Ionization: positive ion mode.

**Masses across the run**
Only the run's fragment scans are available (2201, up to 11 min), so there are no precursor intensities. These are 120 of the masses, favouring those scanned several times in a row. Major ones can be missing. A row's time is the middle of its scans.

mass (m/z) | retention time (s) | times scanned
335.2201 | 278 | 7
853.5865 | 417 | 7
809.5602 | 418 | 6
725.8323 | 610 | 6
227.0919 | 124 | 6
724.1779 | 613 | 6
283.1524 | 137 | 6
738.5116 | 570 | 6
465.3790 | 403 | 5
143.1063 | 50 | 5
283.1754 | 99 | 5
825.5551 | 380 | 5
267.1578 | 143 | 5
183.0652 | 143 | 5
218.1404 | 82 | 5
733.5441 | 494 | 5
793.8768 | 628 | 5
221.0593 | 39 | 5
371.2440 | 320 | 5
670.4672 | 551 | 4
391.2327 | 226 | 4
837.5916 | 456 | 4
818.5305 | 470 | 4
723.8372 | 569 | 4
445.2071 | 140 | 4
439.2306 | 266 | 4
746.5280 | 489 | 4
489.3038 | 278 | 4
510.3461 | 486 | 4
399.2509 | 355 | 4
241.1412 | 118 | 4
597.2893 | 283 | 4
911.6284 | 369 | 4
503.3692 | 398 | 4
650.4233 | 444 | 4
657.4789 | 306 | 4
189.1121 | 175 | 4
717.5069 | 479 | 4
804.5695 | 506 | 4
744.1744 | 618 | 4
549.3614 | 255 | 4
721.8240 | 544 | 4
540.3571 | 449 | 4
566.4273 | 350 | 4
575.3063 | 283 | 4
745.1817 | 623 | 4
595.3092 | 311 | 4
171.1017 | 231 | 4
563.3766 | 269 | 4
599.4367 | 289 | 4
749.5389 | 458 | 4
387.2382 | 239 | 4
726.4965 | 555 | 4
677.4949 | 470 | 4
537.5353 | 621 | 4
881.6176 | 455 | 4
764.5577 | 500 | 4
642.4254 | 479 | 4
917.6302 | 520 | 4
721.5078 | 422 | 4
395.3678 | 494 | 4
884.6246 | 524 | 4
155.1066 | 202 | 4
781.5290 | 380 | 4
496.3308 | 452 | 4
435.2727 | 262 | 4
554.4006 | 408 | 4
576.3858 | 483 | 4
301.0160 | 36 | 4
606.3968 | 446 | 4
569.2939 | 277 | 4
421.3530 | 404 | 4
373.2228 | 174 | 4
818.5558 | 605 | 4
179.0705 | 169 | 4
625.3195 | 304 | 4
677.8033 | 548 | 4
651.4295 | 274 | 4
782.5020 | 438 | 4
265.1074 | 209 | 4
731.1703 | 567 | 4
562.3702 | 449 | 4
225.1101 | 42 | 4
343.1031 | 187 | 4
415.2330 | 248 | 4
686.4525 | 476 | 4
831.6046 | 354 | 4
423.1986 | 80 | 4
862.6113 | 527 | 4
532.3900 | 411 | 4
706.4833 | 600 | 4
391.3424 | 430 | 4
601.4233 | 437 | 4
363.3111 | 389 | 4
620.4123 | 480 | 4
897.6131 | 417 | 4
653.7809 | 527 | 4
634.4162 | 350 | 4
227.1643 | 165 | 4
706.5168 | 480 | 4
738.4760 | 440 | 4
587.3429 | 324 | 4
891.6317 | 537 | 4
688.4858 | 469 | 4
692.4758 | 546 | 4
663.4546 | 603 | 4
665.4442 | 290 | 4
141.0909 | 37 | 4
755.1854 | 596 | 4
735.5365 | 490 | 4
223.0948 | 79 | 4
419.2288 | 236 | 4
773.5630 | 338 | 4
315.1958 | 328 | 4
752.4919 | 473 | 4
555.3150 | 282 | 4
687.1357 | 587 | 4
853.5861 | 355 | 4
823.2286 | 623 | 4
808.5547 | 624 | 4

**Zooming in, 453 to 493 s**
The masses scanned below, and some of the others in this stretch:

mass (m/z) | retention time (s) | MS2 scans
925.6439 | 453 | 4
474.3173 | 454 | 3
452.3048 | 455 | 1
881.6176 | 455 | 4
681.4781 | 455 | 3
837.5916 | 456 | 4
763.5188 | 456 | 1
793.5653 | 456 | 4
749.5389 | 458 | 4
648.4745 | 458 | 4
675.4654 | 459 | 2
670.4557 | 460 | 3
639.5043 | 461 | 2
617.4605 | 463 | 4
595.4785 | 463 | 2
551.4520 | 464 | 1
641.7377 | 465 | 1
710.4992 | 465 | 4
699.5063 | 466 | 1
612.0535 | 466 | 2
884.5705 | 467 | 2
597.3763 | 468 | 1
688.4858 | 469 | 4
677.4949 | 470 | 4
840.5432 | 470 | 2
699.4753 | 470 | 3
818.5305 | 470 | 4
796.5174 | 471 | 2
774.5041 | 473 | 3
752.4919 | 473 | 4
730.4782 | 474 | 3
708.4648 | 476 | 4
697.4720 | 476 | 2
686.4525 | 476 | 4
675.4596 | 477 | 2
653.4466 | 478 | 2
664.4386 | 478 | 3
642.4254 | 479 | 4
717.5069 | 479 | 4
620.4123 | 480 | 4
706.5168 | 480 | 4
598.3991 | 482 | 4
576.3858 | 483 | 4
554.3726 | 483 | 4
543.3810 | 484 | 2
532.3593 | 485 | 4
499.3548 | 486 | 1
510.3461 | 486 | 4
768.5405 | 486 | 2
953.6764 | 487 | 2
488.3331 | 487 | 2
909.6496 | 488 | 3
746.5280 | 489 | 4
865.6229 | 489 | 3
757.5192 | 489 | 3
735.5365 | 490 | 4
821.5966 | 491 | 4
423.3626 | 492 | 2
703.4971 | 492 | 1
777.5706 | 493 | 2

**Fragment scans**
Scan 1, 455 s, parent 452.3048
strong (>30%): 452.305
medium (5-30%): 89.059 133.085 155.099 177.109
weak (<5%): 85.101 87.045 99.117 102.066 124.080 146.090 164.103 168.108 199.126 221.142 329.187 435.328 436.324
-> Fragments with one fitting formula: 102.066 C3H8N3O+, 99.117 C7H15+, 89.059 C4H9O2+, 85.101 C6H13+. Often a marker: 89.059 (polyethylene glycol unit); isomers are possible.

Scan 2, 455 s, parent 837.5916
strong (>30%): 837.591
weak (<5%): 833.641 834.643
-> Tentative composition C42H86NaO14+. This ion alone may not settle the call.

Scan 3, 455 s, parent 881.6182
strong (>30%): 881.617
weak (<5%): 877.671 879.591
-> Tentative composition C44H90NaO15+. This ion alone may not settle the call.

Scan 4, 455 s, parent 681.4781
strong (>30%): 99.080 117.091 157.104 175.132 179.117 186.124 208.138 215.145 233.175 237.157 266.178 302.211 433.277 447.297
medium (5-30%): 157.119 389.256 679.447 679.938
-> Fragments with one fitting formula: 117.091 C6H13O2+, 99.080 C6H11O+.

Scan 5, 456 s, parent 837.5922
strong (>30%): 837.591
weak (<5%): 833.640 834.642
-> Ion formula C42H86NaO14+; adduct and structure open. This ion alone may not settle the call.

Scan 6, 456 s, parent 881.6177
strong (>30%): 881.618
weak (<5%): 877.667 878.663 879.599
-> Tentative composition C44H90NaO15+. This ion alone may not settle the call.

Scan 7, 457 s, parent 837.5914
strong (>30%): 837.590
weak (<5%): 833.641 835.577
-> Tentative composition C42H86NaO14+. This ion alone may not settle the call.

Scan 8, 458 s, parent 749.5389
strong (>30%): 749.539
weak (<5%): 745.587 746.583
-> Tentative composition C38H78NaO12+. This ion alone may not settle the call.

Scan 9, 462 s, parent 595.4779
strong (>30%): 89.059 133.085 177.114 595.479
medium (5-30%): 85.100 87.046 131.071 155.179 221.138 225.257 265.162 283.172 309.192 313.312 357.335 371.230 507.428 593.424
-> Ion C32H67O9+, likely [M+H]+ of C32H66O9; structure open. This scan alone may not settle the call. Estimated probability 0.76.
Structure candidates for C32H66O9 [M+H]+, most likely first: CCCCCCCCCCCCCCCCOCCOCCOCCOCCOCCOCCOCCOCCO 31% | CC(C)(C)OCCCCCCCCCCCCCCOCCOCCOCCOCCOCCOCCOCCO 4% | something else 65%

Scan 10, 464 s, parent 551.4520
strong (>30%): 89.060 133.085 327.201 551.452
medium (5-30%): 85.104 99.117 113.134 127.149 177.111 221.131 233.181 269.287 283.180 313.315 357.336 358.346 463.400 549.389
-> Ion C30H63O8+, likely [M+H]+ of C30H62O8; structure open. This scan alone may not settle the call. Estimated probability 0.87.
Structure candidates for C30H62O8 [M+H]+, most likely first: CCCCCCCCCCCCCCCCOCCOCCOCCOCCOCCOCCOCCO 28% | something else 72%

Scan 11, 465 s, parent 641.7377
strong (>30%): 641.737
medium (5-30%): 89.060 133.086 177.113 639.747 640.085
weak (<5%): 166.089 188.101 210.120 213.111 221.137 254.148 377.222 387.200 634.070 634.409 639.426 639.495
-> Fragments with one fitting formula: 133.086 C6H13O3+, 89.060 C4H9O2+. Often a marker: 133.086 (polyethylene glycol unit), 89.060 (polyethylene glycol unit); isomers are possible.

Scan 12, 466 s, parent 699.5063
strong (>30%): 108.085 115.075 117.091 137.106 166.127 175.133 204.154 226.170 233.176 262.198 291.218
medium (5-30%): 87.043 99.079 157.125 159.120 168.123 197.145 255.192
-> Fragments with one fitting formula: 117.091 C6H13O2+, 115.075 C6H11O2+.

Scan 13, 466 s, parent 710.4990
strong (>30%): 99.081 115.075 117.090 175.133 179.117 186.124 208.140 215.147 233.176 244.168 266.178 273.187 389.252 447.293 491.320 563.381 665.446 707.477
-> Fragments with one fitting formula: 99.081 C6H11O+.

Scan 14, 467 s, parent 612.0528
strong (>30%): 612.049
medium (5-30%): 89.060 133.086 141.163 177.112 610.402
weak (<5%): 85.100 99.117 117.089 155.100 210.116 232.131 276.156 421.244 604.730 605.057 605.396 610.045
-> Fragments with one fitting formula: 133.086 C6H13O3+, 99.117 C7H15+, 89.060 C4H9O2+. Often a marker: 133.086 (polyethylene glycol unit), 89.060 (polyethylene glycol unit); isomers are possible.

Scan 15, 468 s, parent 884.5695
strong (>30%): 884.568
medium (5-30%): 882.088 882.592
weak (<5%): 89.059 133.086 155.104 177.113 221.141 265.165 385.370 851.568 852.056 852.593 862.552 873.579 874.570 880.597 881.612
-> Fragments with one fitting formula: 133.086 C6H13O3+, 89.059 C4H9O2+. Often a marker: 89.059 (polyethylene glycol unit); isomers are possible.

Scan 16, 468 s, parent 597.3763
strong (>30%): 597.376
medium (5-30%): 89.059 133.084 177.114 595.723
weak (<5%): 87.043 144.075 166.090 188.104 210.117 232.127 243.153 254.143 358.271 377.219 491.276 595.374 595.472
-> Fragments with one fitting formula: 89.059 C4H9O2+, 87.043 C4H7O2+. Often a marker: 89.059 (polyethylene glycol unit); isomers are possible.

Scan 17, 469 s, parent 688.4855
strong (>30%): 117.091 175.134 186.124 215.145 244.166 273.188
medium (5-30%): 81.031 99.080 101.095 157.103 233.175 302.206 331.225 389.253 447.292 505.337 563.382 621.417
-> Fragments with one fitting formula: 117.091 C6H13O2+, 99.080 C6H11O+.

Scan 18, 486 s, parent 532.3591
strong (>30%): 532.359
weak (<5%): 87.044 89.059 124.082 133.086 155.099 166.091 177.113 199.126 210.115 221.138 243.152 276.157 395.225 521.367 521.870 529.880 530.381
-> Fragments with one fitting formula: 133.086 C6H13O3+, 89.059 C4H9O2+, 87.044 C4H7O2+. Often a marker: 133.086 (polyethylene glycol unit), 89.059 (polyethylene glycol unit); isomers are possible.

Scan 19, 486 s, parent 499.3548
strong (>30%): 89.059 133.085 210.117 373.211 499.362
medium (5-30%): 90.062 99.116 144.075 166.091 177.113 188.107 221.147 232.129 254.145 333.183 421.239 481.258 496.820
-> Fragments with one fitting formula: 89.059 C4H9O2+. Often a marker: 89.059 (polyethylene glycol unit); isomers are possible.

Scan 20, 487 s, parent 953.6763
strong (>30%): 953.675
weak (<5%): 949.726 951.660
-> Tentative composition C48H98NaO16+. This ion alone may not settle the call.

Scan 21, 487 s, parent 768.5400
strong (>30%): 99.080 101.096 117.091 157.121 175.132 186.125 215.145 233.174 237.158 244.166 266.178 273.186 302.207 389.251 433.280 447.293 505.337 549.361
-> Fragments with one fitting formula: 117.091 C6H13O2+, 101.096 C6H13O+.

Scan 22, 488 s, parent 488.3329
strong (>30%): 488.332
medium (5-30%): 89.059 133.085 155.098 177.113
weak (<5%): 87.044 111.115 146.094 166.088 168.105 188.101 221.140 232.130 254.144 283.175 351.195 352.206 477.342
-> Fragments with one fitting formula: 89.059 C4H9O2+, 87.044 C4H7O2+. Often a marker: 89.059 (polyethylene glycol unit); isomers are possible.

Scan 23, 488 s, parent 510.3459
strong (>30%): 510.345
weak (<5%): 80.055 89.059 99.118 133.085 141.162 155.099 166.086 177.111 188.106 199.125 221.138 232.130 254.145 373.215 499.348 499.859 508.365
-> Tentative composition C25H54NO5P2+. This scan alone may not settle the call.

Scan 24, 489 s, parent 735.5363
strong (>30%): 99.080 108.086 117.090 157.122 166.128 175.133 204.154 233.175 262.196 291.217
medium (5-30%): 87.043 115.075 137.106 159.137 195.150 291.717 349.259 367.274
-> Fragments with one fitting formula: 157.122 C9H17O2+, 87.043 C4H7O2+.

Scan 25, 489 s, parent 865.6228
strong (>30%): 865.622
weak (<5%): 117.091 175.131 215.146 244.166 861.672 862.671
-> Tentative composition C44H90NaO14+. This ion alone may not settle the call.

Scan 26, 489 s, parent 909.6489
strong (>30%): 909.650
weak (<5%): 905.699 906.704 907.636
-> Tentative composition C46H94NaO15+. This ion alone may not settle the call.

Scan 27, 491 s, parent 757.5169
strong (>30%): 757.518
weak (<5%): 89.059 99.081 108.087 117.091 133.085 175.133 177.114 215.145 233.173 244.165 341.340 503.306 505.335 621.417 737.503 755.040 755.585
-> Fragments with one fitting formula: 117.091 C6H13O2+, 89.059 C4H9O2+. Often a marker: 89.059 (polyethylene glycol unit); isomers are possible.

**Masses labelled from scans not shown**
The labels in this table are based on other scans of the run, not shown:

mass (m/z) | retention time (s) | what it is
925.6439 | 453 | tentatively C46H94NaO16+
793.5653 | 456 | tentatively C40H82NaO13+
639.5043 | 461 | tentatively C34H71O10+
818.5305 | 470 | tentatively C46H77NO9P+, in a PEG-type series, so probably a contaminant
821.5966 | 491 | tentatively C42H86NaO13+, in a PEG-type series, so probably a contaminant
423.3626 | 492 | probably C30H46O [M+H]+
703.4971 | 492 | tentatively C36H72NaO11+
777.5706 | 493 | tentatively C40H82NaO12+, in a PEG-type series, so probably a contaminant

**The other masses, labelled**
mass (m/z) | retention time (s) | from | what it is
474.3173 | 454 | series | likely an ethoxylated polymer, in a series with steps of C2H4O
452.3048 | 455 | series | likely an ethoxylated polymer, in a series with steps of C2H4O
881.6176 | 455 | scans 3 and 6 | tentatively C44H90NaO15+
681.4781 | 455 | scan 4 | no label
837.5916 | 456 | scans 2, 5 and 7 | tentatively C42H86NaO14+
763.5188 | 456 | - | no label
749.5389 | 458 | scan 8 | tentatively C38H78NaO12+
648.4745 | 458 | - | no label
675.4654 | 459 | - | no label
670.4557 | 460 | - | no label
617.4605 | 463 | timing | probably [M+Na]+ of the molecule that gives 595.4785 (C32H66O9)
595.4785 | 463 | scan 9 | probably C32H66O9 [M+H]+
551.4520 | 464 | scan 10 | probably C30H62O8 [M+H]+
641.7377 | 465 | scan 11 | no label
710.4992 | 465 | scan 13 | no label
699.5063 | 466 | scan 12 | no label
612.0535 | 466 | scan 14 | no label
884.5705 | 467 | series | likely an ethoxylated polymer, in a series with steps of C2H4O
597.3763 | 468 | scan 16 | no label
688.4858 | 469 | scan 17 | no label
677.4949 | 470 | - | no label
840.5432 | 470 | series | likely an ethoxylated polymer, in a series with steps of C2H4O
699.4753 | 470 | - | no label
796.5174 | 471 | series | likely an ethoxylated polymer, in a series with steps of C2H4O
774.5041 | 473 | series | likely an ethoxylated polymer, in a series with steps of C2H4O
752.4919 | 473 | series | likely an ethoxylated polymer, in a series with steps of C2H4O
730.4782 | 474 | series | likely an ethoxylated polymer, in a series with steps of C2H4O
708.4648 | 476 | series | likely an ethoxylated polymer, in a series with steps of C2H4O
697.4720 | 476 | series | likely an ethoxylated polymer, in a series with steps of C2H4O
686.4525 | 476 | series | likely an ethoxylated polymer, in a series with steps of C2H4O
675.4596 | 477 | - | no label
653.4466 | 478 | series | likely an ethoxylated polymer, in a series with steps of C2H4O
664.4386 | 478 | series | likely an ethoxylated polymer, in a series with steps of C2H4O
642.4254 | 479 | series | likely an ethoxylated polymer, in a series with steps of C2H4O
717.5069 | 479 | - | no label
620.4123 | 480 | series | likely an ethoxylated polymer, in a series with steps of C2H4O
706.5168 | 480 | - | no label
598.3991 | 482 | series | likely an ethoxylated polymer, in a series with steps of C2H4O
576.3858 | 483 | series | likely an ethoxylated polymer, in a series with steps of C2H4O
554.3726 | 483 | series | likely an ethoxylated polymer, in a series with steps of C2H4O
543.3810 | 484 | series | likely an ethoxylated polymer, in a series with steps of C2H4O
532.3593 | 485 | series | likely an ethoxylated polymer, in a series with steps of C2H4O
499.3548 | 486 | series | likely an ethoxylated polymer, in a series with steps of C2H4O
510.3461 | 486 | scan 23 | tentatively C25H54NO5P2+, in a PEG-type series, so probably a contaminant
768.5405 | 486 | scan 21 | no label
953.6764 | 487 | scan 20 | tentatively C48H98NaO16+, in a PEG-type series, so probably a contaminant
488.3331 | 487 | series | likely an ethoxylated polymer, in a series with steps of C2H4O
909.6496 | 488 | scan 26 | tentatively C46H94NaO15+, in a PEG-type series, so probably a contaminant
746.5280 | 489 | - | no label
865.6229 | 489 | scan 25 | tentatively C44H90NaO14+, in a PEG-type series, so probably a contaminant
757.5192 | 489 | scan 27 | no label
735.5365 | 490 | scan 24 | no label

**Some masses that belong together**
- At 463 s, 2 masses probably come from one molecule, C32H66O9: 595.4785 [M+H]+ and 617.4605 [M+Na]+.